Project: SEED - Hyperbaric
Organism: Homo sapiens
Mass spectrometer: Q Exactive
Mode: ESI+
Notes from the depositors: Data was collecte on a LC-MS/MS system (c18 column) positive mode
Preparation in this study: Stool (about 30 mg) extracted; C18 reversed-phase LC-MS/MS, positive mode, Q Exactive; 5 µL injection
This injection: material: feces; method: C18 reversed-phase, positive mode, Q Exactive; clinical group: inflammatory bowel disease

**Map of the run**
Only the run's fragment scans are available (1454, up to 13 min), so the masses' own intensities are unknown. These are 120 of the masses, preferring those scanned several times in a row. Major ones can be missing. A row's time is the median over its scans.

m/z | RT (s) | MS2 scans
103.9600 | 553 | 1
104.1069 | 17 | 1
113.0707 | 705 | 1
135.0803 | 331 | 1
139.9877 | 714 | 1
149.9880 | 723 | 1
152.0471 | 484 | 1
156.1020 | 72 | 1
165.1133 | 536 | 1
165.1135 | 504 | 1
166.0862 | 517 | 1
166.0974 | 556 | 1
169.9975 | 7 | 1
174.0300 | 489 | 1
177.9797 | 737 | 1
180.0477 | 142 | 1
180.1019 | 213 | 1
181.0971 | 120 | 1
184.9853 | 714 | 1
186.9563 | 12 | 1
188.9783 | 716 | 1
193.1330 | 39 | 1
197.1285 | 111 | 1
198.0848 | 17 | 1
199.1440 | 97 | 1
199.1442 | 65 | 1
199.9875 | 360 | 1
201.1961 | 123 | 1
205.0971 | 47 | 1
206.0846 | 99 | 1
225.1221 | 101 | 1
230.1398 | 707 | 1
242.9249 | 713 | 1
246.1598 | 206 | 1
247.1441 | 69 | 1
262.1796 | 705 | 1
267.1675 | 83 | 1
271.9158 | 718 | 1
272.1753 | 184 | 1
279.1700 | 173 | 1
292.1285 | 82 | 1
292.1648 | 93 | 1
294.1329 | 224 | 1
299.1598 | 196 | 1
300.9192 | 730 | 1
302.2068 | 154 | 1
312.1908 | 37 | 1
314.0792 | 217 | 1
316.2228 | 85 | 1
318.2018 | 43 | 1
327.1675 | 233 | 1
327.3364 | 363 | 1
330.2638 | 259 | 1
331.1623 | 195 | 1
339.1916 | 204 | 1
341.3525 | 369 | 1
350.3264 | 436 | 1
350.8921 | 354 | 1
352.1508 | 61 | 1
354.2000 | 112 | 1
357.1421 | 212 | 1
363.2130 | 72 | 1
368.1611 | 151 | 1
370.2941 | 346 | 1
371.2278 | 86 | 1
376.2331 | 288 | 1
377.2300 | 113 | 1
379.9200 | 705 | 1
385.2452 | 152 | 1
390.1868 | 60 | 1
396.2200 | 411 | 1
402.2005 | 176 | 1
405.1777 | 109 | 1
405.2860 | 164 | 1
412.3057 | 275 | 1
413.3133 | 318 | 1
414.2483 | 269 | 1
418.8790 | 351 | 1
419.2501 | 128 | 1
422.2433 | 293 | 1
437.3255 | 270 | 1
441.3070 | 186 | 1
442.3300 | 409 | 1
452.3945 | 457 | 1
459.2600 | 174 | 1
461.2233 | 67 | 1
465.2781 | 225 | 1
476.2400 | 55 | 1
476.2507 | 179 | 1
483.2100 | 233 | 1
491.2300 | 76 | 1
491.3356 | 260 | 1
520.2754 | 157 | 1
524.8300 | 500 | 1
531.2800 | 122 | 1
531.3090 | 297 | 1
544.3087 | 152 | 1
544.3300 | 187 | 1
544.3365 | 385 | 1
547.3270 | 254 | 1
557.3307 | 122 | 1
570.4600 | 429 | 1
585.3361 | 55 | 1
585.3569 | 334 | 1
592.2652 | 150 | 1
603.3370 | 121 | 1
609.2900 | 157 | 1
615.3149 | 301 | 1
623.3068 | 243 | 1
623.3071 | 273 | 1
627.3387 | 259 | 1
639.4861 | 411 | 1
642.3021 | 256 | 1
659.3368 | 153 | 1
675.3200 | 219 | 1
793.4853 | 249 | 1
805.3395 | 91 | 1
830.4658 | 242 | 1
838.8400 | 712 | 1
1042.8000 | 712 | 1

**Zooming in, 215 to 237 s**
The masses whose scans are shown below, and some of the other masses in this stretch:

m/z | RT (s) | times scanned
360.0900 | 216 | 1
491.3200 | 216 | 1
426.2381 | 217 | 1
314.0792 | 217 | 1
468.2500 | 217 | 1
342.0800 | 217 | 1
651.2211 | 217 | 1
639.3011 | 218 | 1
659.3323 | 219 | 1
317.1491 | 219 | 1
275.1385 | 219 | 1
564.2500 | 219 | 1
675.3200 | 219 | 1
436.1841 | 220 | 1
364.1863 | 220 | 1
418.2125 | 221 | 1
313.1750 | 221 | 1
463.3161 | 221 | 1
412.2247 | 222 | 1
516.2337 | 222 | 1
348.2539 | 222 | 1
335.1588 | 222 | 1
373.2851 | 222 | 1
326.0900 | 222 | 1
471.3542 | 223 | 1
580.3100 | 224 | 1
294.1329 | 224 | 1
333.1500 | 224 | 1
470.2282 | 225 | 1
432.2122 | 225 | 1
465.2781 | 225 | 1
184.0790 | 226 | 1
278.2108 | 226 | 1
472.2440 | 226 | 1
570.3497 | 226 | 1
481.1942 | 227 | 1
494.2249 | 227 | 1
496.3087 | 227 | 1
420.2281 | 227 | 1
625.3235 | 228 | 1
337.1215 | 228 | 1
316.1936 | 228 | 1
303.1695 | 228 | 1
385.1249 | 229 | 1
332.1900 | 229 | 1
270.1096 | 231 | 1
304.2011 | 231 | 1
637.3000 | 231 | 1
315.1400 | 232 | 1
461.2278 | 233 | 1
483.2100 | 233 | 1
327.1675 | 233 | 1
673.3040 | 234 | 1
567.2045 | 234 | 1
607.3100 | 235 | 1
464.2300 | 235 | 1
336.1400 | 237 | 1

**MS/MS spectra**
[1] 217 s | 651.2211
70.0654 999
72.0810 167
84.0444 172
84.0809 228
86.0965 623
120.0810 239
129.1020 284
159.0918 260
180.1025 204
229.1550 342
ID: Fragments with one fitting formula: 159.0918 C10H11N2+, 120.0810 C8H10N+, 86.0965 C5H12N+, 84.0809 C5H10N+, 84.0444 C4H6NO+, 72.0810 C4H10N+, 70.0654 C4H8N+. Possible markers: 159.0918 (tryptophan immonium), 120.0810 (phenylalanine immonium), 86.0965 (leucine or isoleucine immonium). No formula scored well. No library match.

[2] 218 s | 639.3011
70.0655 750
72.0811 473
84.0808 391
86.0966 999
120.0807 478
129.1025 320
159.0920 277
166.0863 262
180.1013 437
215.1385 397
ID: Fragments with one fitting formula: 159.0920 C10H11N2+, 129.1025 C6H13N2O+, 120.0807 C8H10N+, 86.0966 C5H12N+, 84.0808 C5H10N+, 72.0811 C4H10N+, 70.0655 C4H8N+. Possible markers: 159.0920 (tryptophan immonium), 120.0807 (phenylalanine immonium), 86.0966 (leucine or isoleucine immonium). No formula scored well. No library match.

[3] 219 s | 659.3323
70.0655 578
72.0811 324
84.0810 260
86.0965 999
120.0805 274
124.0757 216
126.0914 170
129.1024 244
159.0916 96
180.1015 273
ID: Fragments with one fitting formula: 159.0916 C10H11N2+, 129.1024 C6H13N2O+, 126.0914 C7H12NO+, 124.0757 C7H10NO+, 120.0805 C8H10N+, 86.0965 C5H12N+, 84.0810 C5H10N+, 72.0811 C4H10N+, 70.0655 C4H8N+. Possible markers: 120.0805 (phenylalanine immonium), 86.0965 (leucine or isoleucine immonium), 84.0810 (lysine or pipecolate immonium). Ranked ion formulas (unconfirmed): C38H47N2O8+, score 0.15. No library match.

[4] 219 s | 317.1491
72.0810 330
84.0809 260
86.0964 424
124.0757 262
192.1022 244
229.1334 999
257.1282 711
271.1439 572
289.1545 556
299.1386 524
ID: Composition C17H21N2O4+; not identified further. Confidence 0.94.
Annotated peaks: 72.0810 C4H10N+ | 84.0809 C5H10N+ | 86.0964 C5H12N+ | 124.0757 C7H10NO+ | 192.1022 C11H14NO2+ | 229.1334 C14H17N2O+ (C3H4O3 lost) | 257.1282 C15H17N2O2+ (C2H4O2 lost) | 271.1439 C16H19N2O2+ (CH2O2 lost) | 289.1545 C16H21N2O3+ (CO lost) | 299.1386 C17H19N2O3+ (H2O lost)

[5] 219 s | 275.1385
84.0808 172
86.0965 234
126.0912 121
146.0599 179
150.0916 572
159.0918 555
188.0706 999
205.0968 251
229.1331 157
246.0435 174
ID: Ion C15H19N2O3+, likely [M+H]+ of C15H18N2O3; structure open. Confidence 0.90. Class: Carboxylic acids and derivatives.
Annotated peaks: 84.0808 C5H10N+ | 86.0965 C5H12N+ | 126.0912 C7H12NO+ | 146.0599 C9H8NO+ | 150.0916 C9H12NO+ | 159.0918 C10H11N2+ | 188.0706 C11H10NO2+ (C4H9NO lost) | 205.0968 C11H13N2O2+ (C4H6O lost) | 229.1331 C14H17N2O+ (CH2O2 lost)
Structure candidates for C15H18N2O3 [M+H]+, most likely first: 3-(1H-indol-3-yl)-2-(2-methylpropanamido)propanoic acid, CC(C)C(=O)NC(Cc1c[nH]c2ccccc12)C(=O)O: 7% | C4:0 N-Acyl Tryptophan, CCCC(=O)NC(Cc1c[nH]c2ccccc12)C(=O)O (in silico): 5% | other: 88%

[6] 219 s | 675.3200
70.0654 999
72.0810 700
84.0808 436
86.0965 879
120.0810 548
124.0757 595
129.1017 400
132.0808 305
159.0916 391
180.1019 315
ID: Fragments with one fitting formula: 159.0916 C10H11N2+, 132.0808 C9H10N+, 124.0757 C7H10NO+, 120.0810 C8H10N+, 86.0965 C5H12N+, 84.0808 C5H10N+, 72.0810 C4H10N+, 70.0654 C4H8N+. Possible markers: 159.0916 (tryptophan immonium), 120.0810 (phenylalanine immonium), 86.0965 (leucine or isoleucine immonium). No formula scored well. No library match.

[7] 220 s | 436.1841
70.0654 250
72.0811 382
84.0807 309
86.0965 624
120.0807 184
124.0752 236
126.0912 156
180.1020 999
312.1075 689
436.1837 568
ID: Fragments with one fitting formula: 126.0912 C7H12NO+, 120.0807 C8H10N+, 86.0965 C5H12N+, 84.0807 C5H10N+, 72.0811 C4H10N+, 70.0654 C4H8N+. Possible markers: 120.0807 (phenylalanine immonium), 86.0965 (leucine or isoleucine immonium), 84.0807 (lysine or pipecolate immonium). Ranked ion formulas (unconfirmed): C17H31N3O8P+, score 0.45. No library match.

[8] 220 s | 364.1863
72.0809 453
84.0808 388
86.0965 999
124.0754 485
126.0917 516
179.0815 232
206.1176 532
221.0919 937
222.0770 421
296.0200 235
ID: Ion C18H26N3O5+, likely [M+H]+ of C18H25N3O5; structure open. Confidence 0.78.
Annotated peaks: 72.0809 C4H10N+ | 84.0808 C5H10N+ | 86.0965 C5H12N+ | 124.0754 C7H10NO+ | 126.0917 C7H12NO+ | 179.0815 C9H11N2O2+ | 206.1176 C12H16NO2+ | 221.0919 C11H13N2O3+ | 222.0770 C11H12NO4+

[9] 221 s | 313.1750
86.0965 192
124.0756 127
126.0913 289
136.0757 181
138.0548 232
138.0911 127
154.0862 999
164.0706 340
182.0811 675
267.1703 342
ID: Ion C15H25N2O5+, likely [M+H]+ of C15H24N2O5; structure open. Confidence 0.77.
Annotated peaks: 86.0965 C5H12N+ | 124.0756 C7H10NO+ | 126.0913 C7H12NO+ | 136.0757 C8H10NO+ | 138.0548 C7H8NO2+ | 138.0911 C8H12NO+ | 154.0862 C8H12NO2+ | 164.0706 C9H10NO2+ | 182.0811 C9H12NO3+ | 267.1703 C14H23N2O3+ (CH2O2 lost)

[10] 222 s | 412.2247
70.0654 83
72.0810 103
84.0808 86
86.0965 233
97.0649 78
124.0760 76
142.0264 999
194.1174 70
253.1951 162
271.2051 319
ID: [M+H]+ of C21H34NO5P; best candidate, uncertain: CC12CCC3C(CC=C4CC(OP(=O)(O)OCCN)CCC43C)C1CCC2=O. Confidence 0.56. Class: Steroids and steroid derivatives.
Annotated peaks: 70.0654 C4H8N+ | 72.0810 C4H10N+ | 84.0808 C5H10N+ | 86.0965 C5H12N+ | 97.0649 C6H9O+ | 124.0760 C7H10NO+ | 142.0264 C2H9NO4P+ | 194.1174 C11H16NO2+ | 253.1951 C19H25+ | 271.2051 C19H27O+
Structure candidates for C21H34NO5P [M+H]+, most likely first: CC12CCC3C(CC=C4CC(OP(=O)(O)OCCN)CCC43C)C1CCC2=O: 56% | other: 44%

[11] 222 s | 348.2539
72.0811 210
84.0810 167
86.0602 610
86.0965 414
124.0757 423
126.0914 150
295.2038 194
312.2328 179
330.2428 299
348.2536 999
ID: Best ion formula, uncertain: C21H34NO3+. Confidence 0.56.
Annotated peaks: 72.0811 C4H10N+ | 84.0810 C5H10N+ | 86.0602 C4H8NO+ | 86.0965 C5H12N+ | 124.0757 C7H10NO+ | 126.0914 C7H12NO+ | 312.2328 C21H30NO+ (2 H2O lost) | 330.2428 C21H32NO2+ (H2O lost) | 348.2536 C21H34NO3+ precursor

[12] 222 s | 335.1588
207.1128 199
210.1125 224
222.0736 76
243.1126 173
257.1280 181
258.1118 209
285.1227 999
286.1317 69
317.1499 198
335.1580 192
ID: Composition C17H23N2O5+; not identified further. Confidence 0.99.
Annotated peaks: 207.1128 C11H15N2O2+ | 210.1125 C11H16NO3+ | 243.1126 C14H15N2O2+ (C3H8O3 lost) | 257.1280 C15H17N2O2+ (C2H6O3 lost) | 258.1118 C15H16NO3+ (C2H7NO2 lost) | 285.1227 C16H17N2O3+ | 317.1499 C17H21N2O4+ (H2O lost) | 335.1580 C17H23N2O5+ precursor

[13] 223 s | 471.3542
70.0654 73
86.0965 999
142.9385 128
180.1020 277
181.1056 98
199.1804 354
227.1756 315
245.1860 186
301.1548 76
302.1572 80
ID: Ion C24H47N4O5+, likely [M+H]+ of C24H46N4O5; structure open. Confidence 0.83.
Annotated peaks: 70.0654 C4H8N+ | 86.0965 C5H12N+ | 180.1020 C10H14NO2+ | 199.1804 C11H23N2O+ | 227.1756 C12H23N2O2+ | 245.1860 C12H25N2O3+

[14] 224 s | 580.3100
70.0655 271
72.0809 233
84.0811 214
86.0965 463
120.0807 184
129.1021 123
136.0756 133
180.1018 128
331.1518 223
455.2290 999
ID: Best ion formula, uncertain: C29H43N5NaO6+. Confidence 0.53.
Annotated peaks: 70.0655 C4H8N+ | 72.0809 C4H10N+ | 84.0811 C5H10N+ | 86.0965 C5H12N+ | 120.0807 C8H10N+ | 129.1021 C6H13N2O+ | 136.0756 C8H10NO+ | 180.1018 C10H14NO2+

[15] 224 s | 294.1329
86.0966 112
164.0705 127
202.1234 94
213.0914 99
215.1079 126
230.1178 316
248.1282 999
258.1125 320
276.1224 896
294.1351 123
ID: Composition C15H20NO5+; not identified further. Confidence 0.99.
Annotated peaks: 86.0966 C5H12N+ | 164.0705 C9H10NO2+ | 202.1234 C13H16NO+ (C2H4O4 lost) | 213.0914 C14H13O2+ | 230.1178 C14H16NO2+ (CH2O2 + H2O lost) | 248.1282 C14H18NO3+ (CH2O2 lost) | 258.1125 C15H16NO3+ (2 H2O lost) | 276.1224 C15H18NO4+ (H2O lost) | 294.1351 C15H20NO5+ precursor

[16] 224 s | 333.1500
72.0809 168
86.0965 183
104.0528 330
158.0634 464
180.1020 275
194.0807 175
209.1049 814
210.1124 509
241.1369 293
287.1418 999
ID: Fragments with one fitting formula: 86.0965 C5H12N+, 72.0809 C4H10N+. Possible markers: 86.0965 (leucine or isoleucine immonium). No formula scored well. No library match.

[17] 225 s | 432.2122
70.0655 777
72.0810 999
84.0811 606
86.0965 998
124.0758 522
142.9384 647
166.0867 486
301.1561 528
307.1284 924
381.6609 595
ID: Fragments with one fitting formula: 166.0867 C9H12NO2+, 124.0758 C7H10NO+, 86.0965 C5H12N+, 84.0811 C5H10N+, 72.0810 C4H10N+, 70.0655 C4H8N+. Possible markers: 86.0965 (leucine or isoleucine immonium), 84.0811 (lysine or pipecolate immonium), 70.0655 (proline immonium). Ranked ion formulas (unconfirmed): C22H30N3O6+, score 0.16. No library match.

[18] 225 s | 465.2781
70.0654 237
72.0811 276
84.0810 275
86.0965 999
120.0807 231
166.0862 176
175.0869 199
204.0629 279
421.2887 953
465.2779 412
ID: Neutral losses: CO2 to 421.2887. Fragments with one fitting formula: 120.0807 C8H10N+, 86.0965 C5H12N+, 84.0810 C5H10N+, 72.0811 C4H10N+, 70.0654 C4H8N+. Possible markers: 120.0807 (phenylalanine immonium), 86.0965 (leucine or isoleucine immonium), 84.0810 (lysine or pipecolate immonium). No formula scored well. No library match.

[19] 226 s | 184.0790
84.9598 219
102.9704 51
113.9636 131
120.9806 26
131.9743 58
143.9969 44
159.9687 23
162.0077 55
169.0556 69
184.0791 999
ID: Best ion formula, uncertain: C9H14NOS+.

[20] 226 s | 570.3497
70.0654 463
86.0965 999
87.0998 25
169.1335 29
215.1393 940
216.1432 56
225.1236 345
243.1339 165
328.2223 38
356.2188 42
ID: Ion C27H48N5O8+, likely [M+H]+ of C27H47N5O8; structure open. Confidence 0.94.
Annotated peaks: 70.0654 C4H8N+ | 86.0965 C5H12N+ | 215.1393 C10H19N2O3+ | 225.1236 C11H17N2O3+ | 243.1339 C11H19N2O4+ | 356.2188 C17H30N3O5+

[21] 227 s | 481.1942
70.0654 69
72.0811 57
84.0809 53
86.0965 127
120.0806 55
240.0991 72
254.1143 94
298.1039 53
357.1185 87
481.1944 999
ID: Fragments with one fitting formula: 120.0806 C8H10N+, 86.0965 C5H12N+, 84.0809 C5H10N+, 72.0811 C4H10N+, 70.0654 C4H8N+. Possible markers: 120.0806 (phenylalanine immonium), 86.0965 (leucine or isoleucine immonium), 84.0809 (lysine or pipecolate immonium). No formula scored well. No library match.

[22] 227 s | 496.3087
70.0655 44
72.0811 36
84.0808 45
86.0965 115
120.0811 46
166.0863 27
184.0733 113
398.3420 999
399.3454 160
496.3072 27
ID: Best ion formula, uncertain: C27H46NO5S+. Confidence 0.52. Class: Steroids and steroid derivatives.
Annotated peaks: 70.0655 C4H8N+ | 84.0808 C5H10N+ | 86.0965 C5H12N+ | 120.0811 C8H10N+ | 398.3420 C27H44NO+ (H2O4S lost) | 496.3072 C27H46NO5S+ precursor

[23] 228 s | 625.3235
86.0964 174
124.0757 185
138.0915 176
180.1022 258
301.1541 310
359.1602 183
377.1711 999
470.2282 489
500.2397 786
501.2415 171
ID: Ion C33H45N4O8+, likely [M+H]+ of C33H44N4O8; structure open. Confidence 0.93. Class: Tetrapyrroles and derivatives.
Annotated peaks: 86.0964 C5H12N+ | 124.0757 C7H10NO+ | 138.0915 C8H12NO+ | 180.1022 C10H14NO2+ | 301.1541 C17H21N2O3+ | 359.1602 C19H23N2O5+ | 377.1711 C19H25N2O6+ | 470.2282 C25H32N3O6+ | 500.2397 C26H34N3O7+

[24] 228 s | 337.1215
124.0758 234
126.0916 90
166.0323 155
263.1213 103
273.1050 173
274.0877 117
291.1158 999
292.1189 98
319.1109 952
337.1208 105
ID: Ion C16H21N2O4S+, likely [M+H]+ of C16H20N2O4S; structure open. Confidence 0.73.
Annotated peaks: 124.0758 C7H10NO+ | 126.0916 C7H12NO+ | 166.0323 C8H8NOS+ | 263.1213 C14H19N2OS+ (C2H2O3 lost) | 273.1050 C15H17N2OS+ (CH2O2 + H2O lost) | 291.1158 C15H19N2O2S+ (CH2O2 lost) | 319.1109 C16H19N2O3S+ (H2O lost) | 337.1208 C16H21N2O4S+ precursor

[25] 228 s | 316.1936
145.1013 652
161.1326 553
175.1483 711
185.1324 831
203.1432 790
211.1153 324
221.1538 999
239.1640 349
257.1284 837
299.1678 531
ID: Best ion formula, uncertain: C16H30NO3S+. Confidence 0.81.
Annotated peaks: 145.1013 C11H13+ | 161.1326 C12H17+ | 175.1483 C13H19+ | 185.1324 C14H17+ | 203.1432 C14H19O+ | 211.1153 C12H19OS+ | 221.1538 C14H21O2+ | 239.1640 C14H23O3+ (C2H7NS lost) | 299.1678 C16H27O3S+ (NH3 lost)

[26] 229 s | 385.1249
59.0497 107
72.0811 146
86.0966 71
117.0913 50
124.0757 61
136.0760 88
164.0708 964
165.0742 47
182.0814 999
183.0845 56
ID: Fragments with one fitting formula: 136.0760 C8H10NO+, 124.0757 C7H10NO+, 86.0966 C5H12N+, 72.0811 C4H10N+, 59.0497 C3H7O+. Ranked ion formulas (unconfirmed): C16H21N2O9+, score 0.25; C17H25N2O4S2+, score 0.19. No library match.

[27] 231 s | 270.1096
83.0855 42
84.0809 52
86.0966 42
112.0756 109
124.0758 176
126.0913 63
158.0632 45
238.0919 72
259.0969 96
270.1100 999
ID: Fragments with one fitting formula: 126.0913 C7H12NO+, 124.0758 C7H10NO+, 112.0756 C6H10NO+, 86.0966 C5H12N+, 84.0809 C5H10N+, 83.0855 C6H11+. Possible markers: 86.0966 (leucine or isoleucine immonium), 84.0809 (lysine or pipecolate immonium). No formula scored well. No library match.

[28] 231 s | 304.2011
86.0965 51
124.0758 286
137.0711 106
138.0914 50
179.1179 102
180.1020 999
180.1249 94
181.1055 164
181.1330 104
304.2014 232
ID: Ranked ion formulas (unconfirmed): C17H26N3O2+, score 0.89. Top candidate: [M+H]+ of C17H25N3O2. Under C17H26N3O2+: fragment formulas: 181.1330 C10H17N2O+, 180.1020 C10H14NO2+, 179.1179 C10H15N2O+, 138.0914 C8H12NO+, 137.0711 C7H9N2O+, 124.0758 C7H10NO+, 86.0965 C5H12N+. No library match.

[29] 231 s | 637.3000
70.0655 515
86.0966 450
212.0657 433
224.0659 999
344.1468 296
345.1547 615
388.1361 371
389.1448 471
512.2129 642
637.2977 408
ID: Fragments with one fitting formula: 86.0966 C5H12N+, 70.0655 C4H8N+. Possible markers: 86.0966 (leucine or isoleucine immonium), 70.0655 (proline immonium). No formula scored well. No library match.

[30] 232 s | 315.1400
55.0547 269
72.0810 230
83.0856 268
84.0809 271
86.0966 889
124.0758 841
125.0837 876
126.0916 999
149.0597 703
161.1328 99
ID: Fragments with one fitting formula: 161.1328 C12H17+, 86.0966 C5H12N+, 84.0809 C5H10N+, 83.0856 C6H11+, 72.0810 C4H10N+, 55.0547 C4H7+. Possible markers: 86.0966 (leucine or isoleucine immonium), 84.0809 (lysine or pipecolate immonium). No formula scored well. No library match.

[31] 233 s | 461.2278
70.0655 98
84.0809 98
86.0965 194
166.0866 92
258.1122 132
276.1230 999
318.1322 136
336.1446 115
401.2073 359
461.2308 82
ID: Neutral losses: C2H4O2 to 401.2073. Fragments with one fitting formula: 166.0866 C9H12NO2+, 86.0965 C5H12N+, 84.0809 C5H10N+, 70.0655 C4H8N+. Possible markers: 86.0965 (leucine or isoleucine immonium). No formula scored well. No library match.

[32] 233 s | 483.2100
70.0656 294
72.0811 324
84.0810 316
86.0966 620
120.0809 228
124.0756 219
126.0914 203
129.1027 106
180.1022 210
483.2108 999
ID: Fragments with one fitting formula: 129.1027 C6H13N2O+, 126.0914 C7H12NO+, 124.0756 C7H10NO+, 120.0809 C8H10N+, 86.0966 C5H12N+, 84.0810 C5H10N+, 72.0811 C4H10N+, 70.0656 C4H8N+. Possible markers: 120.0809 (phenylalanine immonium), 86.0966 (leucine or isoleucine immonium), 84.0810 (lysine or pipecolate immonium). No formula scored well. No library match.

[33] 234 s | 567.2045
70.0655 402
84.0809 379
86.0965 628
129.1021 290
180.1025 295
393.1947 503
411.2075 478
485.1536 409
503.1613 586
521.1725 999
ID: Fragments with one fitting formula: 129.1021 C6H13N2O+, 86.0965 C5H12N+, 84.0809 C5H10N+, 70.0655 C4H8N+. Possible markers: 86.0965 (leucine or isoleucine immonium), 84.0809 (lysine or pipecolate immonium), 70.0655 (proline immonium). No formula scored well. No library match.

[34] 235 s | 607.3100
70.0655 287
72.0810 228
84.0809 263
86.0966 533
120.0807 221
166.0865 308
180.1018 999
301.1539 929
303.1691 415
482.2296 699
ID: Ion C33H43N4O7+, likely [M+H]+ of C33H42N4O7; structure open. Confidence 0.92. Class: Tetrapyrroles and derivatives.
Annotated peaks: 70.0655 C4H8N+ | 72.0810 C4H10N+ | 84.0809 C5H10N+ | 86.0966 C5H12N+ | 120.0807 C8H10N+ | 166.0865 C9H12NO2+ | 180.1018 C10H14NO2+ | 301.1539 C17H21N2O3+ | 303.1691 C17H23N2O3+ | 482.2296 C26H32N3O6+

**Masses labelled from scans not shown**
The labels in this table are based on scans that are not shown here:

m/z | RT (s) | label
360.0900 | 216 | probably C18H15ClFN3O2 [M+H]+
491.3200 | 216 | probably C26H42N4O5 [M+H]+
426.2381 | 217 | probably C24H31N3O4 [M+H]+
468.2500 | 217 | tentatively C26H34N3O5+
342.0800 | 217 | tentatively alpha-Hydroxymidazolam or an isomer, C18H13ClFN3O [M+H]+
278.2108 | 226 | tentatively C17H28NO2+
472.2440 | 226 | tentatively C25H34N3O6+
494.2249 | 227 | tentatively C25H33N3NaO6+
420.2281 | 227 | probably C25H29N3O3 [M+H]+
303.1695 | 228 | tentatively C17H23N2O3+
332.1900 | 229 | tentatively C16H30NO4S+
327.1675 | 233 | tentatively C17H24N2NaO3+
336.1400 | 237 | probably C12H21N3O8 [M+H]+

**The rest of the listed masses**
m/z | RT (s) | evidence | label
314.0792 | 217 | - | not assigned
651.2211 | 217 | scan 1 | not assigned
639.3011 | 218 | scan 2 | not assigned
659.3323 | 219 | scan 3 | not assigned
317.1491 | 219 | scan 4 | C17H21N2O4+
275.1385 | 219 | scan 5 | probably C15H18N2O3 [M+H]+
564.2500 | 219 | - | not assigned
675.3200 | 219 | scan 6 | not assigned
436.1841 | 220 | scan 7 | not assigned
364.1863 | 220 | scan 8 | probably C18H25N3O5 [M+H]+
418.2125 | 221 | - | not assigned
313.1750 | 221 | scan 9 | probably C15H24N2O5 [M+H]+
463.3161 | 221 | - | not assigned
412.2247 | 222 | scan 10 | tentatively CC12CCC3C(CC=C4CC(OP(=O)(O)OCCN)CCC43C)C1CCC2=O, C21H34NO5P [M+H]+
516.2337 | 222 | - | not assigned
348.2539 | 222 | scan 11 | tentatively C21H34NO3+
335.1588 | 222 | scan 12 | C17H23N2O5+
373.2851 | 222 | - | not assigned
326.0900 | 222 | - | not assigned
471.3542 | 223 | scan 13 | probably C24H46N4O5 [M+H]+
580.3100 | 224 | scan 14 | tentatively C29H43N5NaO6+
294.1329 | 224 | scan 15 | C15H20NO5+
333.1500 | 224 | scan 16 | not assigned
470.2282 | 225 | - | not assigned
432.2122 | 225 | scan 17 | not assigned
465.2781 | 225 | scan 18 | not assigned
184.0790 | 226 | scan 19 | tentatively C9H14NOS+
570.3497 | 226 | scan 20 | probably C27H47N5O8 [M+H]+
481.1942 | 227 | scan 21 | not assigned
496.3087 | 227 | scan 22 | tentatively C27H46NO5S+
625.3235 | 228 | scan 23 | probably C33H44N4O8 [M+H]+
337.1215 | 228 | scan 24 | probably C16H20N2O4S [M+H]+
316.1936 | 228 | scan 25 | tentatively C16H30NO3S+
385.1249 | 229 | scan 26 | not assigned
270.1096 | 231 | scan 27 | not assigned
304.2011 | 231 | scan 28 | not assigned
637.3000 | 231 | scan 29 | not assigned
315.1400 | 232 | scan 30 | not assigned
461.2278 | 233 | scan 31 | not assigned
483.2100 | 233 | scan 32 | not assigned
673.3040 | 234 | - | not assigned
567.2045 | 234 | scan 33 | not assigned
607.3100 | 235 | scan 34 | probably C33H42N4O7 [M+H]+
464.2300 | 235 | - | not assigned